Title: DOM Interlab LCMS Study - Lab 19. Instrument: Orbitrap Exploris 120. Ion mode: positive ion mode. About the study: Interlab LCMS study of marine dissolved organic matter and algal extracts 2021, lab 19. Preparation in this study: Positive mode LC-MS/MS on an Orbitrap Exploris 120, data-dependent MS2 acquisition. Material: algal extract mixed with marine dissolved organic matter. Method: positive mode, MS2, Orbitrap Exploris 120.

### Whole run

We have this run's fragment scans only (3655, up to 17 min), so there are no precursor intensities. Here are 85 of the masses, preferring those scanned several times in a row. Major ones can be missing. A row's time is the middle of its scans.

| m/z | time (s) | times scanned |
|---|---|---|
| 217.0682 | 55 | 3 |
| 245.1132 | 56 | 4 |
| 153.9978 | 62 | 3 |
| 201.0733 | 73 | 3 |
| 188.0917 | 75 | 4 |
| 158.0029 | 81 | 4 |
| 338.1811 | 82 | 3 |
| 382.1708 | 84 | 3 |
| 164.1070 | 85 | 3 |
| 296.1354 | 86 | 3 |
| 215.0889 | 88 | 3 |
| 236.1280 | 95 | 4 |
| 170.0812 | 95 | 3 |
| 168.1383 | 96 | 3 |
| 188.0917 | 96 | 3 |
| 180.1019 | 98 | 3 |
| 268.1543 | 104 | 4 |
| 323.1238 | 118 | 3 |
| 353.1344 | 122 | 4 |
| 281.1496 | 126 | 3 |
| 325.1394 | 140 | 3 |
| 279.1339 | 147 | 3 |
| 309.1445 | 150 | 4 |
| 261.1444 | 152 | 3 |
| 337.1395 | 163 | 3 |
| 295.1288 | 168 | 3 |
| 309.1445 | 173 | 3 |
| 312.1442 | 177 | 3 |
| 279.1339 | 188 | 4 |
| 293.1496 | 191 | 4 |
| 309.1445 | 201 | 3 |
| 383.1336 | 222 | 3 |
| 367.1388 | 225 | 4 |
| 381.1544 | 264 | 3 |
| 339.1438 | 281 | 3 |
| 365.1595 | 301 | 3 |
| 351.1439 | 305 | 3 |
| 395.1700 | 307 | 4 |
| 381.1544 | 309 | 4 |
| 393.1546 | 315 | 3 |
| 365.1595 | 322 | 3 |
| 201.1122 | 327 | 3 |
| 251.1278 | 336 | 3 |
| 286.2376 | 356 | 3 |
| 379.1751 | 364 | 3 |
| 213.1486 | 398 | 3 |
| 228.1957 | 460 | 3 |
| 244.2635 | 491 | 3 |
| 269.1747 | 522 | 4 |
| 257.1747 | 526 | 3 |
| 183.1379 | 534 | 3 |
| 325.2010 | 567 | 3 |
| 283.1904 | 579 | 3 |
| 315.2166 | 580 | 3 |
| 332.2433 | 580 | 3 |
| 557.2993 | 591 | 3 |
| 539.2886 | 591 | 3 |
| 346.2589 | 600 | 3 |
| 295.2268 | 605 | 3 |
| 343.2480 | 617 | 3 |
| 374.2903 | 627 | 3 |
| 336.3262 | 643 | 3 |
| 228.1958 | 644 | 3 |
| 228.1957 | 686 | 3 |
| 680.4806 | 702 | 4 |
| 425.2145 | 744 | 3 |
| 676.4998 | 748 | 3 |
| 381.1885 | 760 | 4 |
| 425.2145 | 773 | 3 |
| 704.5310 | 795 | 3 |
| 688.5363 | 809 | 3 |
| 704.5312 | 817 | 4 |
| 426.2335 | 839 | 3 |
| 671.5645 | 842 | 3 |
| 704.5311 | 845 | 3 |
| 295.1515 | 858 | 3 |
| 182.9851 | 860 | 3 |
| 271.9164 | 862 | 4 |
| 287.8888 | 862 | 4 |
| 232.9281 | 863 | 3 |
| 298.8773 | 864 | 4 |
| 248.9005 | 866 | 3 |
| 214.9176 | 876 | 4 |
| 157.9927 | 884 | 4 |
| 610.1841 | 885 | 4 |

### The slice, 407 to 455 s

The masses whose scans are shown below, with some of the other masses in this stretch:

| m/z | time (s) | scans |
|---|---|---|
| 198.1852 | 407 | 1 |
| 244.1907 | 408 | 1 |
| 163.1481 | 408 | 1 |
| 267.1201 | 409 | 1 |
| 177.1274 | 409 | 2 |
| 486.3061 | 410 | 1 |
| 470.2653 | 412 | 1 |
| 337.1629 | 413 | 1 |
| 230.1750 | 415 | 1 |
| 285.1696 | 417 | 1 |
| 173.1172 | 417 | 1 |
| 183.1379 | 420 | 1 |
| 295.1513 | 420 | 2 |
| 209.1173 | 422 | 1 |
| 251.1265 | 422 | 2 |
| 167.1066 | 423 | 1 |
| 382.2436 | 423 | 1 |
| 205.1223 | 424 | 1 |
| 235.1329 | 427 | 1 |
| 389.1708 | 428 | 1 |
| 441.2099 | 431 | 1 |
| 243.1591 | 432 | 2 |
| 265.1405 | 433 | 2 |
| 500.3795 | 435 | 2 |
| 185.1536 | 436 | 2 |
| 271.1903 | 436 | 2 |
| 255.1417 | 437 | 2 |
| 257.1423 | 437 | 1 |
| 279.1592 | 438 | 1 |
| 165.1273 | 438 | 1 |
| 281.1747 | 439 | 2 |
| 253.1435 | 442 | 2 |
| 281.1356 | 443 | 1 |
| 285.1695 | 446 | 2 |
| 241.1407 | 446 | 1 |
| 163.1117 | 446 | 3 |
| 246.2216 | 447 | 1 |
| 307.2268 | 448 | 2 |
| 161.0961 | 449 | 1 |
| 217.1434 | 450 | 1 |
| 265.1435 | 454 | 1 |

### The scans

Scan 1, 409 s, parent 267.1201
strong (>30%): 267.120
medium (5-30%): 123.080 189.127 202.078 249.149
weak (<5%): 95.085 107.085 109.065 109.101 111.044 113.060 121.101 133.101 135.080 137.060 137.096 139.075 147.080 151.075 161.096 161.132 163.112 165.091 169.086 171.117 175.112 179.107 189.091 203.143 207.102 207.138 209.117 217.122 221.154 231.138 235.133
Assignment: The ion is C12H20NaO5+. Another ion of the same compound would help confirm this.
Annotated peaks: m/z 95.085 C7H11+ | m/z 107.085 C8H11+ | m/z 109.065 C7H9O+ | m/z 109.101 C8H13+ | m/z 111.044 C6H7O2+ | m/z 113.060 C6H9O2+ | m/z 133.101 C10H13+ | m/z 135.080 C9H11O+ | m/z 137.060 C8H9O2+ | m/z 139.075 C8H11O2+ | m/z 147.080 C10H11O+ | m/z 151.075 C9H11O2+ | m/z 161.096 C11H13O+ | m/z 163.112 C11H15O+ | m/z 165.091 C10H13O2+ | m/z 169.086 C9H13O3+ (C3H7NaO2 lost) | m/z 175.112 C12H15O+ | m/z 179.107 C11H15O2+ | m/z 189.091 C12H13O2+ | m/z 207.102 C12H15O3+ | m/z 209.117 C12H17O3+ | m/z 267.120 C12H20NaO5+ (precursor)

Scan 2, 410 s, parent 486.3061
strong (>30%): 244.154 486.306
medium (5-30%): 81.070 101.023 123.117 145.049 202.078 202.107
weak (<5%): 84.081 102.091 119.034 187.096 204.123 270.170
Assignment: Best ion formula, uncertain: C25H44NO8+.
Structure candidates for C25H43NO8 [M+H]+, most likely first: CC(C)OC(=O)CCC(=O)OCCN1C(C)(C)CC(OC(=O)CCC(=O)OC(C)C)CC1(C)C (in silico) 0.11 | not listed 0.89
Annotated peaks: m/z 81.070 C6H9+ | m/z 84.081 C5H10N+ | m/z 101.023 C4H5O3+ | m/z 102.091 C5H12NO+ | m/z 123.117 C9H15+ | m/z 145.049 C6H9O4+ | m/z 202.107 C9H16NO4+ | m/z 244.154 C12H22NO4+ | m/z 270.170 C14H24NO4+ | m/z 486.306 C25H44NO8+ (precursor)

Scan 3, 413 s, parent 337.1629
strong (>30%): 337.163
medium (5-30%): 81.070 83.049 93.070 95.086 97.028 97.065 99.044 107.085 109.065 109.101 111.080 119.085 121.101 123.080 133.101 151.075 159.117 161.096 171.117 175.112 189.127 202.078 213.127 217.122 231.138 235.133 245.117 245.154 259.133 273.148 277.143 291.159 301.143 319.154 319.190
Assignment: Reads as calcium adduct ion (CaC13H31NO4S+).

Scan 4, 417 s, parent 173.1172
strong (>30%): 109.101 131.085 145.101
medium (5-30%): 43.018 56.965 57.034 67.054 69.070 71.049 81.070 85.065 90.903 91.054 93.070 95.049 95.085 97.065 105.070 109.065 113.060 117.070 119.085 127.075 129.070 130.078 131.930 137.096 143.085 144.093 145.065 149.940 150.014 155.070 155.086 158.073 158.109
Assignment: Likely formula C9H16O3 ([M+H]+, ion C9H17O3+).

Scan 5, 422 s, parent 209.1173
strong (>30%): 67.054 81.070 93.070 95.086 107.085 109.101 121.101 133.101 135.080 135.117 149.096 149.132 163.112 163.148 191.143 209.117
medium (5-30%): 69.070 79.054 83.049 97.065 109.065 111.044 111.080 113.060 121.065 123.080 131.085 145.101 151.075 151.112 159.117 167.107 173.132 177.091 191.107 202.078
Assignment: The ion is C12H17O3+.
Annotated peaks: m/z 67.054 C5H7+ | m/z 69.070 C5H9+ | m/z 79.054 C6H7+ | m/z 81.070 C6H9+ | m/z 83.049 C5H7O+ | m/z 93.070 C7H9+ | m/z 95.086 C7H11+ | m/z 97.065 C6H9O+ | m/z 107.085 C8H11+ | m/z 109.065 C7H9O+ | m/z 109.101 C8H13+ | m/z 111.044 C6H7O2+ (C6H10O lost) | m/z 111.080 C7H11O+ (C5H6O2 lost) | m/z 113.060 C6H9O2+ (C6H8O lost) | m/z 121.065 C8H9O+ (C4H8O2 lost) | m/z 131.085 C10H11+ (C2H6O3 lost) | m/z 133.101 C10H13+ (C2H4O3 lost) | m/z 135.080 C9H11O+ (C3H6O2 lost) | m/z 135.117 C10H15+ (C2H2O3 lost) | m/z 145.101 C11H13+ (CH2O2 + H2O lost) | m/z 149.096 C10H13O+ (C2H4O2 lost) | m/z 151.075 C9H11O2+ (C3H6O lost) | m/z 151.112 C10H15O+ (C2H2O2 lost) | m/z 163.112 C11H15O+ (CH2O2 lost) | m/z 167.107 C10H15O2+ (C2H2O lost) | m/z 177.091 C11H13O2+ (CH4O lost) | m/z 191.107 C12H15O2+ (H2O lost) | m/z 209.117 C12H17O3+ (precursor)

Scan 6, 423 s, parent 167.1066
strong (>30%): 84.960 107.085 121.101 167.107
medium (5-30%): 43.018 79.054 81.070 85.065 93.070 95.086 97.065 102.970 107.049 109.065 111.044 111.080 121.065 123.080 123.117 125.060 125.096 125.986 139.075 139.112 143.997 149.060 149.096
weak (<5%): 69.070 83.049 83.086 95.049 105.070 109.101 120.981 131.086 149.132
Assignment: The ion is C10H15O2+.
Annotated peaks: m/z 43.018 C2H3O+ | m/z 69.070 C5H9+ (C5H6O2 lost) | m/z 79.054 C6H7+ (C4H8O2 lost) | m/z 81.070 C6H9+ (C4H6O2 lost) | m/z 83.049 C5H7O+ (C5H8O lost) | m/z 85.065 C5H9O+ (C5H6O lost) | m/z 93.070 C7H9+ (C3H6O2 lost) | m/z 95.049 C6H7O+ (C4H8O lost) | m/z 95.086 C7H11+ (C3H4O2 lost) | m/z 97.065 C6H9O+ (C4H6O lost) | m/z 105.070 C8H9+ (C2H6O2 lost) | m/z 107.049 C7H7O+ (C3H8O lost) | m/z 107.085 C8H11+ (C2H4O2 lost) | m/z 109.065 C7H9O+ (C3H6O lost) | m/z 109.101 C8H13+ (C2H2O2 lost) | m/z 111.044 C6H7O2+ (C4H8 lost) | m/z 111.080 C7H11O+ (C3H4O lost) | m/z 121.065 C8H9O+ (C2H6O lost) | m/z 123.117 C9H15+ (CO2 lost) | m/z 125.060 C7H9O2+ (C3H6 lost) | m/z 125.096 C8H13O+ (C2H2O lost) | m/z 131.086 C10H11+ (2 H2O lost) | m/z 139.075 C8H11O2+ (C2H4 lost) | m/z 139.112 C9H15O+ (CO lost) | m/z 149.096 C10H13O+ (H2O lost) | m/z 167.107 C10H15O2+ (precursor)

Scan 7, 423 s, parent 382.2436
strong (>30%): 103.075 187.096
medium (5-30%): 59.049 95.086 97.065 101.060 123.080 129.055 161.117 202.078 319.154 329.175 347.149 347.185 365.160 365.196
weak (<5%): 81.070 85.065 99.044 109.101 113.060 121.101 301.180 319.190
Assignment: Likely formula C17H32O8 ([M+NH4]+, ion C17H36NO8+).
Annotated peaks: m/z 59.049 C3H7O+ | m/z 85.065 C5H9O+ | m/z 95.086 C7H11+ | m/z 97.065 C6H9O+ | m/z 99.044 C5H7O2+ | m/z 101.060 C5H9O2+ | m/z 103.075 C5H11O2+ | m/z 129.055 C6H9O3+ | m/z 161.117 C8H17O3+ | m/z 187.096 C9H15O4+

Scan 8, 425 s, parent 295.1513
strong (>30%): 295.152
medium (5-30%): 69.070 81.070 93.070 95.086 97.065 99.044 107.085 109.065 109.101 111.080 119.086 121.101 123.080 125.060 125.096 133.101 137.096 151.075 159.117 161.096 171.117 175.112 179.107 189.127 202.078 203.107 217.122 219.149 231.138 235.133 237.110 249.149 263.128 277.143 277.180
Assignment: Likely formula C14H24O5 ([M+Na]+, ion C14H24NaO5+). Another ion of the same compound would help confirm this.
Annotated peaks: m/z 69.070 C5H9+ | m/z 81.070 C6H9+ | m/z 93.070 C7H9+ | m/z 95.086 C7H11+ | m/z 97.065 C6H9O+ | m/z 99.044 C5H7O2+ | m/z 107.085 C8H11+ | m/z 109.065 C7H9O+ | m/z 109.101 C8H13+ | m/z 111.080 C7H11O+ | m/z 119.086 C9H11+ | m/z 125.060 C7H9O2+ | m/z 125.096 C8H13O+ | m/z 133.101 C10H13+ | m/z 151.075 C9H11O2+ | m/z 159.117 C12H15+ | m/z 161.096 C11H13O+ | m/z 171.117 C13H15+ | m/z 175.112 C12H15O+ | m/z 179.107 C11H15O2+ | m/z 189.127 C13H17O+ | m/z 203.107 C13H15O2+ | m/z 217.122 C14H17O2+ | m/z 235.133 C14H19O3+ | m/z 237.110 C11H18NaO4+ (C3H6O lost) | m/z 295.152 C14H24NaO5+ (precursor)

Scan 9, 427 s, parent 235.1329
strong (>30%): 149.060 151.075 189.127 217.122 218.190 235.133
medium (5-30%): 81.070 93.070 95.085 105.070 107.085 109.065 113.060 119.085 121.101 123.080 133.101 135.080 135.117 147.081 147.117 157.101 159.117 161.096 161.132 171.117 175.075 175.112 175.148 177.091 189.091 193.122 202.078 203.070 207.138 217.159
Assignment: The ion is C14H19O3+.
Annotated peaks: m/z 81.070 C6H9+ | m/z 93.070 C7H9+ | m/z 95.085 C7H11+ | m/z 105.070 C8H9+ | m/z 107.085 C8H11+ | m/z 109.065 C7H9O+ | m/z 113.060 C6H9O2+ | m/z 119.085 C9H11+ | m/z 133.101 C10H13+ | m/z 135.080 C9H11O+ | m/z 135.117 C10H15+ | m/z 147.081 C10H11O+ (C4H8O2 lost) | m/z 147.117 C11H15+ (C3H4O3 lost) | m/z 149.060 C9H9O2+ (C5H10O lost) | m/z 151.075 C9H11O2+ (C5H8O lost) | m/z 157.101 C12H13+ (C2H6O3 lost) | m/z 159.117 C12H15+ (C2H4O3 lost) | m/z 161.096 C11H13O+ (C3H6O2 lost) | m/z 161.132 C12H17+ (C2H2O3 lost) | m/z 171.117 C13H15+ (CH2O2 + H2O lost) | m/z 175.075 C11H11O2+ (C3H8O lost) | m/z 175.112 C12H15O+ (C2H4O2 lost) | m/z 177.091 C11H13O2+ (C3H6O lost) | m/z 189.091 C12H13O2+ (C2H6O lost) | m/z 189.127 C13H17O+ (CH2O2 lost) | m/z 193.122 C12H17O2+ (C2H2O lost) | m/z 207.138 C13H19O2+ (CO lost) | m/z 217.122 C14H17O2+ (H2O lost) | m/z 235.133 C14H19O3+ (precursor)

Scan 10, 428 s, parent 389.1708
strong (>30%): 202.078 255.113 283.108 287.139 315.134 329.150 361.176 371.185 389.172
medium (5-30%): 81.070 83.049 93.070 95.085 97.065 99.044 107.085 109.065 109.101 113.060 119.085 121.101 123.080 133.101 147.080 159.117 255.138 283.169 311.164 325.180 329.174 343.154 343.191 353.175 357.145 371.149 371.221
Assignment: Best ion formula, uncertain: C20H25N2O6+.
Structure candidates for C20H24N2O6 [M+H]+, most likely first: COC(=O)CCc1c(-c2[nH]c(C=O)c(C)c2CCC(=O)OC)[nH]c(C=O)c1C 0.09 | COC(=O)CCc1c(C=O)[nH]c(-c2[nH]c(C=O)c(CCC(=O)OC)c2C)c1C 0.09 | not listed 0.82
Annotated peaks: m/z 81.070 C6H9+ | m/z 83.049 C5H7O+ | m/z 93.070 C7H9+ | m/z 95.085 C7H11+ | m/z 97.065 C6H9O+ | m/z 99.044 C5H7O2+ | m/z 107.085 C8H11+ | m/z 109.065 C7H9O+ | m/z 109.101 C8H13+ | m/z 113.060 C6H9O2+ | m/z 119.085 C9H11+ | m/z 133.101 C10H13+ | m/z 147.080 C10H11O+ | m/z 159.117 C12H15+ | m/z 255.113 C15H15N2O2+ | m/z 255.138 C17H19O2+ | m/z 283.108 C16H15N2O3+ | m/z 283.169 C19H23O2+ | m/z 287.139 C16H19N2O3+ | m/z 315.134 C17H19N2O4+ (C3H6O2 lost) | m/z 329.150 C18H21N2O4+ (C2H4O2 lost) | m/z 357.145 C19H21N2O5+ (CH4O lost) | m/z 361.176 C19H25N2O5+ (CO lost) | m/z 389.172 C20H25N2O6+ (precursor)

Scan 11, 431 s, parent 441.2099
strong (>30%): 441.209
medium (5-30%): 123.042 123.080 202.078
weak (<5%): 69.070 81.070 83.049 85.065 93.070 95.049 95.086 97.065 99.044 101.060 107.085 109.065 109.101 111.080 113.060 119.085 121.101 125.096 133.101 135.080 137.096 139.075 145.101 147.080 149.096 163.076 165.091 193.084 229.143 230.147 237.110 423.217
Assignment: Best ion formula, uncertain: C20H34NaO9+. Another ion of the same compound would help confirm this.
Annotated peaks: m/z 69.070 C5H9+ | m/z 81.070 C6H9+ | m/z 83.049 C5H7O+ | m/z 85.065 C5H9O+ | m/z 93.070 C7H9+ | m/z 95.049 C6H7O+ | m/z 95.086 C7H11+ | m/z 97.065 C6H9O+ | m/z 99.044 C5H7O2+ | m/z 101.060 C5H9O2+ | m/z 107.085 C8H11+ | m/z 109.065 C7H9O+ | m/z 109.101 C8H13+ | m/z 111.080 C7H11O+ | m/z 113.060 C6H9O2+ | m/z 119.085 C9H11+ | m/z 123.042 C5H8NaO2+ | m/z 125.096 C8H13O+ | m/z 133.101 C10H13+ | m/z 135.080 C9H11O+ | m/z 139.075 C8H11O2+ | m/z 145.101 C11H13+ | m/z 147.080 C10H11O+ | m/z 149.096 C10H13O+ | m/z 163.076 C10H11O2+ | m/z 165.091 C10H13O2+ | m/z 193.084 C9H14NaO3+ | m/z 229.143 C12H21O4+ | m/z 237.110 C11H18NaO4+ | m/z 441.209 C20H34NaO9+ (precursor)

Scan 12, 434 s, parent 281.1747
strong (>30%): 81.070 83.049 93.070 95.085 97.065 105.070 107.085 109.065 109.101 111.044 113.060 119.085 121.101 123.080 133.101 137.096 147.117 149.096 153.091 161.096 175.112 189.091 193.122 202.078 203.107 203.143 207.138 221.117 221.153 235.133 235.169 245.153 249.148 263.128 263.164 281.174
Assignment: The ion is C16H25O4+.
Annotated peaks: m/z 81.070 C6H9+ | m/z 83.049 C5H7O+ | m/z 93.070 C7H9+ | m/z 95.085 C7H11+ | m/z 97.065 C6H9O+ | m/z 105.070 C8H9+ | m/z 107.085 C8H11+ | m/z 109.065 C7H9O+ | m/z 109.101 C8H13+ | m/z 111.044 C6H7O2+ | m/z 113.060 C6H9O2+ | m/z 119.085 C9H11+ | m/z 133.101 C10H13+ | m/z 147.117 C11H15+ | m/z 149.096 C10H13O+ | m/z 153.091 C9H13O2+ | m/z 161.096 C11H13O+ | m/z 175.112 C12H15O+ | m/z 193.122 C12H17O2+ (C4H8O2 lost) | m/z 203.107 C13H15O2+ | m/z 203.143 C14H19O+ (C2H6O3 lost) | m/z 207.138 C13H19O2+ (C3H6O2 lost) | m/z 221.117 C13H17O3+ (C3H8O lost) | m/z 221.153 C14H21O2+ (C2H4O2 lost) | m/z 235.133 C14H19O3+ (C2H6O lost) | m/z 235.169 C15H23O2+ (CH2O2 lost) | m/z 245.153 C16H21O2+ (2 H2O lost) | m/z 249.148 C15H21O3+ (CH4O lost) | m/z 263.164 C16H23O3+ (H2O lost) | m/z 281.174 C16H25O4+ (precursor)

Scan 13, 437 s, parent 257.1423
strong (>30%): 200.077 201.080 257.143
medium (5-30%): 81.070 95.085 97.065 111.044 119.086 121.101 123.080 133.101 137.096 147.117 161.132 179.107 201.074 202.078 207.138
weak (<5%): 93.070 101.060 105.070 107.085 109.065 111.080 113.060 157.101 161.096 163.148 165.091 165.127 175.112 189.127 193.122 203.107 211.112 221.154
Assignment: Mass differences fit C4H8 to 201.080. Fragments with one fitting formula: 161.132 C12H17+, 147.117 C11H15+, 133.101 C10H13+, 119.086 C9H11+, 97.065 C6H9O+, 95.085 C7H11+, 81.070 C6H9+. No formula scored well. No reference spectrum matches.

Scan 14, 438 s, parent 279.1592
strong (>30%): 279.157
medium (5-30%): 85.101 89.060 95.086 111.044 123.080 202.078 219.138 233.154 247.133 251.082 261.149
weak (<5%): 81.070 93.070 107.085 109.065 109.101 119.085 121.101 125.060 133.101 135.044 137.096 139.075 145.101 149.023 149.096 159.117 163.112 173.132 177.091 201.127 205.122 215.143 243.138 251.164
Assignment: Mass differences fit H2O to 261.149, CH4O to 247.133, CH2O2 to 233.154, C2H4O2 to 219.138. Fragments with one fitting formula: 173.132 C13H17+, 163.112 C11H15O+, 159.117 C12H15+, 149.096 C10H13O+, 145.101 C11H13+, 139.075 C8H11O2+, 133.101 C10H13+, 125.060 C7H9O2+, 119.085 C9H11+, 111.044 C6H7O2+, 109.101 C8H13+, 109.065 C7H9O+, 107.085 C8H11+, 95.086 C7H11+, 93.070 C7H9+, 89.060 C4H9O2+, 85.101 C6H13+, 81.070 C6H9+. Commonly read as 89.060 (polyethylene glycol unit), though other structures fit. No formula scored well. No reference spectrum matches.

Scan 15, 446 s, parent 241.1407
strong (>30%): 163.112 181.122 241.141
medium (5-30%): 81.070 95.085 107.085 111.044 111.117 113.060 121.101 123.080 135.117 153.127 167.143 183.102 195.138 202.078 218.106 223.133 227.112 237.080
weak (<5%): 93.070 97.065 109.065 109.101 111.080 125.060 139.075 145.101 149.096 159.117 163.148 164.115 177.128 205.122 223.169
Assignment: Fragments with one fitting formula: 111.117 C8H15+. No formula scored well. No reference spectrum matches.

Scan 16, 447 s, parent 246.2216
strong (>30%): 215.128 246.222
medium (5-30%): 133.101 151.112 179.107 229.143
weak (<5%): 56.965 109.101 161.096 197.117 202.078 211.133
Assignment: Fragments with one fitting formula: 133.101 C10H13+. No formula scored well. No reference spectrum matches.

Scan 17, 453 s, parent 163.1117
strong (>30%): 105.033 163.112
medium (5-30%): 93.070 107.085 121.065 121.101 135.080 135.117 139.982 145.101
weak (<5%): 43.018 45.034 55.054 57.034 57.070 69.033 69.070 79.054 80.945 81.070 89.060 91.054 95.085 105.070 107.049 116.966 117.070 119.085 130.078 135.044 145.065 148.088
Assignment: The ion is C11H15O+.
Annotated peaks: m/z 43.018 C2H3O+ | m/z 69.033 C4H5O+ (C7H10 lost) | m/z 69.070 C5H9+ (C6H6O lost) | m/z 79.054 C6H7+ (C5H8O lost) | m/z 81.070 C6H9+ (C5H6O lost) | m/z 91.054 C7H7+ (C4H8O lost) | m/z 93.070 C7H9+ (C4H6O lost) | m/z 95.085 C7H11+ (C4H4O lost) | m/z 105.033 C7H5O+ (C4H10 lost) | m/z 105.070 C8H9+ (C3H6O lost) | m/z 107.049 C7H7O+ (C4H8 lost) | m/z 107.085 C8H11+ (C3H4O lost) | m/z 117.070 C9H9+ (C2H6O lost) | m/z 119.085 C9H11+ (C2H4O lost) | m/z 121.065 C8H9O+ (C3H6 lost) | m/z 135.080 C9H11O+ (C2H4 lost) | m/z 135.117 C10H15+ (CO lost) | m/z 145.101 C11H13+ (H2O lost) | m/z 163.112 C11H15O+ (precursor)

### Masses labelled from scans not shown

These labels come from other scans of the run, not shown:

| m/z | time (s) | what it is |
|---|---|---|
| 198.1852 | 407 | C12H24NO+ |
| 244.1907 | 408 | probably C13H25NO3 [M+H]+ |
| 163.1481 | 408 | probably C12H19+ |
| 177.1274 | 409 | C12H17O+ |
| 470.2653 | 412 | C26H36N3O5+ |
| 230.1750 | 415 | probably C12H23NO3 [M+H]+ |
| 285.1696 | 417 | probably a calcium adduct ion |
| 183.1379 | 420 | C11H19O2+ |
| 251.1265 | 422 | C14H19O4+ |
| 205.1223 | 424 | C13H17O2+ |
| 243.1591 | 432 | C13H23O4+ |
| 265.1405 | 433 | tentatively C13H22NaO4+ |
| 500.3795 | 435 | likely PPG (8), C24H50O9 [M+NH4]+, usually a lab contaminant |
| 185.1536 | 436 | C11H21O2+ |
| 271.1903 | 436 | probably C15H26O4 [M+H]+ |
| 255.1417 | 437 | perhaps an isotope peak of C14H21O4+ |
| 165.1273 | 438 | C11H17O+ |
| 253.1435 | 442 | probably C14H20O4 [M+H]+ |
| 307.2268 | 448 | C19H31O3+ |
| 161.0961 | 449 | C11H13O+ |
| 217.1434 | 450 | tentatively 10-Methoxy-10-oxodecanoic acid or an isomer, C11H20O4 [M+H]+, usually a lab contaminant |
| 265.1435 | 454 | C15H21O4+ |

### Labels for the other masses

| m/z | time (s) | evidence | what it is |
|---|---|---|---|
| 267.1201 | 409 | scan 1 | probably C12H20NaO5+ |
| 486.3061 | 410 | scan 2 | tentatively C25H44NO8+ |
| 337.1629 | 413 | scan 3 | probably a calcium adduct ion |
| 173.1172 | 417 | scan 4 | probably C9H16O3 [M+H]+ |
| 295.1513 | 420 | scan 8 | probably C14H24O5 [M+Na]+ |
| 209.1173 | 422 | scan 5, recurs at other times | C12H17O3+ (perhaps background, or a peak's tail) |
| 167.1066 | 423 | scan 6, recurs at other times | C10H15O2+ (perhaps background, or a peak's tail) |
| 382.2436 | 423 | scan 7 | probably C17H32O8 [M+NH4]+ |
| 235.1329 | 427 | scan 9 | C14H19O3+ |
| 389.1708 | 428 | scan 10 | tentatively C20H25N2O6+ |
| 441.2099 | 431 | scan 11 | tentatively C20H34NaO9+ |
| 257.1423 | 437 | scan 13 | unknown |
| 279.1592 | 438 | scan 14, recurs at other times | unknown (perhaps background, or a peak's tail) |
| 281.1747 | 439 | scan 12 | C16H25O4+ |
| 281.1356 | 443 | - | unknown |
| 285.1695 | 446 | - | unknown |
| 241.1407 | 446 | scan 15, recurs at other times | unknown (perhaps background, or a peak's tail) |
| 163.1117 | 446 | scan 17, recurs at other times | C11H15O+ (perhaps background, or a peak's tail) |
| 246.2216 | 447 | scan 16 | unknown |